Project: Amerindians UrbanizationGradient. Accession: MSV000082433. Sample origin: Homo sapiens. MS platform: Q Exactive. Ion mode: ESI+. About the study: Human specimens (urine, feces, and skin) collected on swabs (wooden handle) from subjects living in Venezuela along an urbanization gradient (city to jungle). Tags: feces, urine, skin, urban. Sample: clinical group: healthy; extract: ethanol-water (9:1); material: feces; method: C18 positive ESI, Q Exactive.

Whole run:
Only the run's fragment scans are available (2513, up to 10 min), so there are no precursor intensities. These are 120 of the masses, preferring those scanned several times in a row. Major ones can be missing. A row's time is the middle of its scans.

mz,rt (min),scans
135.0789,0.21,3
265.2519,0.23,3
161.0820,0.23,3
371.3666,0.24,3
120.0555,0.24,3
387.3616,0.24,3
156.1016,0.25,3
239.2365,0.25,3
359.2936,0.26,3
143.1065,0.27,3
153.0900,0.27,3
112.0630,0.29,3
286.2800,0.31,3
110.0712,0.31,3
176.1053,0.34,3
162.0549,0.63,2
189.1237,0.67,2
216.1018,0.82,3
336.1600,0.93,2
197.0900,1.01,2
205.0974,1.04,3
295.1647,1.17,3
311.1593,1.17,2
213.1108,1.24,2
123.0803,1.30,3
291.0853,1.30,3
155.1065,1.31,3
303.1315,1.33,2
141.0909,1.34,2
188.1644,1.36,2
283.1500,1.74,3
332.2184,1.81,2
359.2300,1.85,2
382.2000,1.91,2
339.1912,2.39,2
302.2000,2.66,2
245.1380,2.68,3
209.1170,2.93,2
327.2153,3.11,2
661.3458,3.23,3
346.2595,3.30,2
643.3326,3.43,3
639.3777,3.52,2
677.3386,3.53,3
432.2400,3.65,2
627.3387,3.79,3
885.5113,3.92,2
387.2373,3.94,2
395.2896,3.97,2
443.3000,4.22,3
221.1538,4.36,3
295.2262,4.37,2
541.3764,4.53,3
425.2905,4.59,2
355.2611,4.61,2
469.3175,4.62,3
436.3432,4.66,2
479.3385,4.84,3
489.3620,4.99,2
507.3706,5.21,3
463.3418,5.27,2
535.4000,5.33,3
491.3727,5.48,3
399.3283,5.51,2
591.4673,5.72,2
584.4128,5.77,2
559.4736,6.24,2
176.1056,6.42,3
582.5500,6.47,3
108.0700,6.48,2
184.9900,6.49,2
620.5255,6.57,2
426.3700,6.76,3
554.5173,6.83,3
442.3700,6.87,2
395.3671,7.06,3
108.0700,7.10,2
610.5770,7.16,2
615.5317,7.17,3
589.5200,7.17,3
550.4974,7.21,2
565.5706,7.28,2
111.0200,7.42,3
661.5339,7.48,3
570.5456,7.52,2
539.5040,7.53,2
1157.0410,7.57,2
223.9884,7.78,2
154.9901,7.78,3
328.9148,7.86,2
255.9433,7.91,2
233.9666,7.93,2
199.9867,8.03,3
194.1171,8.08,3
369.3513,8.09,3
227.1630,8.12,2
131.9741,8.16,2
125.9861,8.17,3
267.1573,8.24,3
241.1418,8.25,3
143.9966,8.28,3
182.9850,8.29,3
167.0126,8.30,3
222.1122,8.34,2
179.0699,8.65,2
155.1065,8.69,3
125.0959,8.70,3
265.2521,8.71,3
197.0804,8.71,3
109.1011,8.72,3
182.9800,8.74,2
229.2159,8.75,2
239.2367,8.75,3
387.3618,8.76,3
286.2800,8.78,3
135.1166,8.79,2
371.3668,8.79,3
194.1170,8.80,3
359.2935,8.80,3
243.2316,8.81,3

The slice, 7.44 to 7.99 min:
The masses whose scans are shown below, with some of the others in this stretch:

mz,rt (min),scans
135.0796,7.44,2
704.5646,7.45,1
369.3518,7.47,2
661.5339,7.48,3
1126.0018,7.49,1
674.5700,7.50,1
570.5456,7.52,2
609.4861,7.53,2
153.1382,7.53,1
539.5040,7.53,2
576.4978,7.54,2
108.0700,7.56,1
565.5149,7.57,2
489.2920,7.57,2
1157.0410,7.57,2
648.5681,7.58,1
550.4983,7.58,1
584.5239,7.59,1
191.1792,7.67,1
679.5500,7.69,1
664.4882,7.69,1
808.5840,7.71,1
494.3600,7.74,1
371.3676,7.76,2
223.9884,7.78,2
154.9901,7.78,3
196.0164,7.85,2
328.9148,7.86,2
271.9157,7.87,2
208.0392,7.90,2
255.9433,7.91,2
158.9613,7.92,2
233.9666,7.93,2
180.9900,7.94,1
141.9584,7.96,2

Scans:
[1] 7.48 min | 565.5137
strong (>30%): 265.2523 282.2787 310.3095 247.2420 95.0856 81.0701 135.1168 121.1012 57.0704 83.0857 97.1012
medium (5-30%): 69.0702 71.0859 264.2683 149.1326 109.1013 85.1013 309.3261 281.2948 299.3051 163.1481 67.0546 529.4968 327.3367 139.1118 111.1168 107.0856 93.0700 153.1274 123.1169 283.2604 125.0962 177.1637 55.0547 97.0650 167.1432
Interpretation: Tentative composition C36H69O4+. This scan alone may not settle the call. (p = 0.87).
Fragment ions:
- 529.4968: C36H65O2+ (loss of 2 H2O)
- 265.2523: C18H33O+
- 247.2420: C18H31+
- 177.1637: C13H21+
- 167.1432: C11H19O+
- 163.1481: C12H19+
- 153.1274: C10H17O+
- 149.1326: C11H17+
- 139.1118: C9H15O+
- 125.0962: C8H13O+
- 123.1169: C9H15+
- 111.1168: C8H15+
- 109.1013: C8H13+
- 107.0856: C8H11+
- 97.1012: C7H13+
- 97.0650: C6H9O+
- 95.0856: C7H11+
- 93.0700: C7H9+
- 85.1013: C6H13+
- 83.0857: C6H11+
- 81.0701: C6H9+
- 71.0859: C5H11+
- 69.0702: C5H9+
- 67.0546: C5H7+
- 57.0704: C4H9+
- 55.0547: C4H7+

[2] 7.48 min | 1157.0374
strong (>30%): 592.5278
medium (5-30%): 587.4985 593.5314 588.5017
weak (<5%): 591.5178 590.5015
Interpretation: Tentative composition C68H138N3O10+. This ion alone may not settle the call. Some main peaks are unassigned, so the spectrum may be mixed.

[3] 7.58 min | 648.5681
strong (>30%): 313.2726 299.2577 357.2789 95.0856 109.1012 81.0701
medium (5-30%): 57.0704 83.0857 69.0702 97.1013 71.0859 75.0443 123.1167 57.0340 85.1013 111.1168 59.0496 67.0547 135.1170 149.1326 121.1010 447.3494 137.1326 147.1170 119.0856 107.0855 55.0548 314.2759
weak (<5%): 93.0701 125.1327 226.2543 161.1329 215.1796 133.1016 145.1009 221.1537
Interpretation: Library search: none. Formula: undetermined. By mass alone: 149.1326 C11H17+, 147.1170 C11H15+, 137.1326 C10H17+, 123.1167 C9H15+, 119.0856 C9H11+, 111.1168 C8H15+, 109.1012 C8H13+, 107.0855 C8H11+, 97.1013 C7H13+, 95.0856 C7H11+, 85.1013 C6H13+, 83.0857 C6H11+, 81.0701 C6H9+, 75.0443 C3H7O2+, 71.0859 C5H11+, 69.0702 C5H9+, 67.0547 C5H7+, 59.0496 C3H7O+, 57.0704 C4H9+, 57.0340 C3H5O+, 55.0548 C4H7+.

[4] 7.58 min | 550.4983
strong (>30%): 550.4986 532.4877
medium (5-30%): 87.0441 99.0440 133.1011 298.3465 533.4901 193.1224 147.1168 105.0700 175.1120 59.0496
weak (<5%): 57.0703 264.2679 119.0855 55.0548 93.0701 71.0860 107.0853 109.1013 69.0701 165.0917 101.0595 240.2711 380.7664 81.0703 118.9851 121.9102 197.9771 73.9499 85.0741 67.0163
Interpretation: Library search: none. Candidate ion formulas, none certain: C31H69NO4P+ 0.69. Assuming C31H69NO4P+: peaks explained: 532.4877 C31H67NO3P+, 298.3465 C20H44N+, 264.2679 C18H34N+, 147.1168 C11H15+, 119.0855 C9H11+, 105.0700 C8H9+, 93.0701 C7H9+, 59.0496 C3H7O+, 57.0703 C4H9+, 55.0548 C4H7+. Losses from the precursor: H2O to 532.4877.

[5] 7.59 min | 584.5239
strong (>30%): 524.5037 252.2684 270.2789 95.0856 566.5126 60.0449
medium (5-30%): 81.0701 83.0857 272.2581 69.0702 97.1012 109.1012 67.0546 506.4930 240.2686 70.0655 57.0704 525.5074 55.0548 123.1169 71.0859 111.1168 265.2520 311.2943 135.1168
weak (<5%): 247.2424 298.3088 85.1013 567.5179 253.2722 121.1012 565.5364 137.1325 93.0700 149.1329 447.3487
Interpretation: The ion is C35H70NO5+. (p = 0.99).
Fragment ions:
- 566.5126: C35H68NO4+ (loss of H2O)
- 524.5037: C33H66NO3+ (loss of C2H4O2)
- 506.4930: C33H64NO2+ (loss of C2H6O3)
- 311.2943: C20H39O2+
- 298.3088: C19H40NO+
- 272.2581: C16H34NO2+
- 270.2789: C17H36NO+
- 265.2520: C18H33O+
- 252.2684: C17H34N+
- 247.2424: C18H31+
- 240.2686: C16H34N+
- 123.1169: C9H15+
- 111.1168: C8H15+
- 109.1012: C8H13+
- 97.1012: C7H13+
- 95.0856: C7H11+
- 85.1013: C6H13+
- 83.0857: C6H11+
- 81.0701: C6H9+
- 71.0859: C5H11+
- 70.0655: C4H8N+
- 69.0702: C5H9+
- 67.0546: C5H7+
- 60.0449: C2H6NO+
- 57.0704: C4H9+
- 55.0548: C4H7+

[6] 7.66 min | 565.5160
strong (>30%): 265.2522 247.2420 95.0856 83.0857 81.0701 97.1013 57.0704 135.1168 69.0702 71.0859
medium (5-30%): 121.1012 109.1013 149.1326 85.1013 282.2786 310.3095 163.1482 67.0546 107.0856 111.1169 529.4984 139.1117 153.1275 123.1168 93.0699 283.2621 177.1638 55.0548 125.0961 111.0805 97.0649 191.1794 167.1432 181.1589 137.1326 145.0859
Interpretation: The ion is C36H69O4+. This scan alone may not settle the call. (p = 0.90).
Fragment ions:
- 529.4984: C36H65O2+ (loss of 2 H2O)
- 283.2621: C18H35O2+
- 265.2522: C18H33O+
- 247.2420: C18H31+
- 191.1794: C14H23+
- 181.1589: C12H21O+
- 177.1638: C13H21+
- 167.1432: C11H19O+
- 163.1482: C12H19+
- 153.1275: C10H17O+
- 149.1326: C11H17+
- 145.0859: C7H13O3+
- 139.1117: C9H15O+
- 137.1326: C10H17+
- 125.0961: C8H13O+
- 123.1168: C9H15+
- 111.1169: C8H15+
- 111.0805: C7H11O+
- 109.1013: C8H13+
- 107.0856: C8H11+
- 97.1013: C7H13+
- 97.0649: C6H9O+
- 95.0856: C7H11+
- 93.0699: C7H9+
- 85.1013: C6H13+
- 83.0857: C6H11+
- 81.0701: C6H9+
- 71.0859: C5H11+
- 69.0702: C5H9+
- 67.0546: C5H7+
- 57.0704: C4H9+
- 55.0548: C4H7+

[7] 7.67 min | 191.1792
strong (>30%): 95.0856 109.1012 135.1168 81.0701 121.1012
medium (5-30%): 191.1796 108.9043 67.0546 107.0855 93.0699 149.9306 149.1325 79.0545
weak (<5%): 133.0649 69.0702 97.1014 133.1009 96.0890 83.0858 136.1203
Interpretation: The ion is C14H23+. (p = 1.00).
Fragment ions:
- 191.1796: precursor
- 149.1325: C11H17+ (loss of C3H6)
- 109.1012: C8H13+ (loss of C6H10)
- 107.0855: C8H11+ (loss of C6H12)
- 95.0856: C7H11+ (loss of C7H12)
- 93.0699: C7H9+ (loss of C7H14)
- 81.0701: C6H9+
- 79.0545: C6H7+
- 69.0702: C5H9+
- 67.0546: C5H7+

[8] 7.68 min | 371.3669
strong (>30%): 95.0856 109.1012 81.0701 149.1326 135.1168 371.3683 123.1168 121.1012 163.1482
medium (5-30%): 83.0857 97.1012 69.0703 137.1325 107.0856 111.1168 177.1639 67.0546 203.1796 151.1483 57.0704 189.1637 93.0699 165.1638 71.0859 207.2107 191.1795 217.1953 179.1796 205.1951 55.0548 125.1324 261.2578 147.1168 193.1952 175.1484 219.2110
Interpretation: The ion is C27H47+. (p = 1.00). Likely class: Steroids and steroid derivatives.
Fragment ions:
- 371.3683: precursor
- 261.2578: C19H33+
- 219.2110: C16H27+
- 217.1953: C16H25+
- 207.2107: C15H27+
- 205.1951: C15H25+
- 203.1796: C15H23+
- 193.1952: C14H25+
- 191.1795: C14H23+
- 189.1637: C14H21+
- 179.1796: C13H23+
- 177.1639: C13H21+
- 175.1484: C13H19+
- 165.1638: C12H21+
- 163.1482: C12H19+
- 151.1483: C11H19+
- 149.1326: C11H17+
- 147.1168: C11H15+
- 137.1325: C10H17+
- 125.1324: C9H17+
- 123.1168: C9H15+
- 111.1168: C8H15+
- 109.1012: C8H13+
- 107.0856: C8H11+
- 97.1012: C7H13+
- 95.0856: C7H11+
- 93.0699: C7H9+
- 83.0857: C6H11+
- 81.0701: C6H9+
- 71.0859: C5H11+
- 69.0703: C5H9+
- 67.0546: C5H7+
- 57.0704: C4H9+
- 55.0548: C4H7+

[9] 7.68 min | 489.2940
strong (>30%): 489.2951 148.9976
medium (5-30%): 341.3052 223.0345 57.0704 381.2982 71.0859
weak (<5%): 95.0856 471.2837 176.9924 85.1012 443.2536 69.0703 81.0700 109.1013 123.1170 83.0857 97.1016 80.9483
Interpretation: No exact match. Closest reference: LPA 18:0 ([M+Na]+ 461.2639), shifted by +28.0313 (+C2H4). 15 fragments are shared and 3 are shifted. So [M+Na]+ of C23H47O7P. Reads as C2H4 more (chain two carbons longer, or two methyls). The scaffold is a hypothesis.
Fragment ions:
- 489.2951: precursor
- 471.2837: C23H45NaO6P+ (loss of H2O)
- 443.2536: C21H41NaO6P+ (loss of C2H6O)
- 341.3052: C21H41O3+
- 223.0345: C5H13NaO6P+
- 176.9924: C3H7NaO5P+
- 148.9976: C2H7NaO4P+
- 123.1170: C9H15+
- 109.1013: C8H13+
- 97.1016: C7H13+
- 95.0856: C7H11+
- 85.1012: C6H13+
- 83.0857: C6H11+
- 81.0700: C6H9+
- 71.0859: C5H11+
- 69.0703: C5H9+
- 57.0704: C4H9+

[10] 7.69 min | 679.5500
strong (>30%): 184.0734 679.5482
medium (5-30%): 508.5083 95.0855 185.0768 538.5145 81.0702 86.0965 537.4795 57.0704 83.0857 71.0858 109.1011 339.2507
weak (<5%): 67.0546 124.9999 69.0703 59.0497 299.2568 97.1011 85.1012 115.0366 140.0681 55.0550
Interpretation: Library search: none. Formula: undetermined. By mass alone: 109.1011 C8H13+, 95.0855 C7H11+, 86.0965 C5H12N+, 83.0857 C6H11+, 81.0702 C6H9+, 71.0858 C5H11+, 57.0704 C4H9+.

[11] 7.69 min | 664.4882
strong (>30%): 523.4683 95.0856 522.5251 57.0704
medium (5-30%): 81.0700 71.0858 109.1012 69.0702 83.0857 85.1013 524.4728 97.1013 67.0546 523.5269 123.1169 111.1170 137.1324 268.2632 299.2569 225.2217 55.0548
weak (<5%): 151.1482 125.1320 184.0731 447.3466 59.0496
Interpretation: Level 3: PE 30:0 | C35H70NO8P | [M+H]+. Sum composition; the individual chains are not resolved.
Fragment ions:
- 523.4683: C33H63O4+
- 522.5251: C34H68NO2+
- 299.2569: C18H35O3+
- 268.2632: C17H34NO+
- 225.2217: C15H29O+
- 137.1324: C10H17+
- 123.1169: C9H15+
- 111.1170: C8H15+
- 109.1012: C8H13+
- 97.1013: C7H13+
- 95.0856: C7H11+
- 85.1013: C6H13+
- 83.0857: C6H11+
- 81.0700: C6H9+
- 71.0858: C5H11+
- 69.0702: C5H9+
- 67.0546: C5H7+
- 57.0704: C4H9+
- 55.0548: C4H7+

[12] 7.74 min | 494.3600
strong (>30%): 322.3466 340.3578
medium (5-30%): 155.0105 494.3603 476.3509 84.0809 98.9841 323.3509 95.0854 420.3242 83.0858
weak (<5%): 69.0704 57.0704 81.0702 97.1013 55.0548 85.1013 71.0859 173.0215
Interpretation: C25H52NO6P, [M+H]+: LPE O-20:1 or an isomer (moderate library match).
Fragment ions:
- 494.3603: precursor
- 476.3509: C25H51NO5P+ (loss of H2O)
- 420.3242: C22H47NO4P+ (loss of C3H6O2)
- 340.3578: C22H46NO+
- 322.3466: C22H44N+
- 155.0105: C3H8O5P+

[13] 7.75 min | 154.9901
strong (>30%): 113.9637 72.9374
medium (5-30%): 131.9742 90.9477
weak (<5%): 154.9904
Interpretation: Reads as inorganic or metal-containing ion. (p = 0.80)

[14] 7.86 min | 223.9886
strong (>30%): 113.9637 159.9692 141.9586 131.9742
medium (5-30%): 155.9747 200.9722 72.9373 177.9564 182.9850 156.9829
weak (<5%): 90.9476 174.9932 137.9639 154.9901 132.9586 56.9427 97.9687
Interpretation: Reads as inorganic or metal-containing ion. (p = 0.80)

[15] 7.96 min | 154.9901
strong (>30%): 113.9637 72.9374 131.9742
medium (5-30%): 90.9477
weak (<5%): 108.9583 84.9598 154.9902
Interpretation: Reads as inorganic or metal-containing ion. (p = 0.80)

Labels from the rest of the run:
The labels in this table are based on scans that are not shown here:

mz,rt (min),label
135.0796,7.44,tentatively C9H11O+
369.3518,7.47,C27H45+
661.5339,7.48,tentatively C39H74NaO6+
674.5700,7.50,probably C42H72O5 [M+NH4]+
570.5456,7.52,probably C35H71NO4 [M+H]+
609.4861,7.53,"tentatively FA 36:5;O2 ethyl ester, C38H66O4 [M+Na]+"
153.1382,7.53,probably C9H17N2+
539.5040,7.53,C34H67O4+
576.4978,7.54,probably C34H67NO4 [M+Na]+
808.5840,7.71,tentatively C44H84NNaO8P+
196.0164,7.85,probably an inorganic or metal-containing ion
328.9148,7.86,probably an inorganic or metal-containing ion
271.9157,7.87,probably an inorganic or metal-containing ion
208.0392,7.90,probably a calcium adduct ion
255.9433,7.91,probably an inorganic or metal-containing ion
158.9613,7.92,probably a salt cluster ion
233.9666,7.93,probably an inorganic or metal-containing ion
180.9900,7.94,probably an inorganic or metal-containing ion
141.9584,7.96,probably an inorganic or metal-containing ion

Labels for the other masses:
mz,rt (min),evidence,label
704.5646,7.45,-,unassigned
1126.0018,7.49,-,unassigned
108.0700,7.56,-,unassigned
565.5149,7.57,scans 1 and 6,tentatively C36H69O4+
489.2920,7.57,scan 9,probably C23H47O7P [M+Na]+
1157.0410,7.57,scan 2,tentatively C68H138N3O10+ (the spectrum may be mixed)
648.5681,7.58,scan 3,unassigned
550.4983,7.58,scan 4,unassigned
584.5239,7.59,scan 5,C35H70NO5+
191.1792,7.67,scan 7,C14H23+
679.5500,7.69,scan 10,unassigned
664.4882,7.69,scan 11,"PE 30:0, C35H70NO8P [M+H]+"
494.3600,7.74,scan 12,"tentatively LPE O-20:1 or an isomer, C25H52NO6P [M+H]+"
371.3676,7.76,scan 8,C27H47+
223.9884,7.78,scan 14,probably an inorganic or metal-containing ion
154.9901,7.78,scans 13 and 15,probably an inorganic or metal-containing ion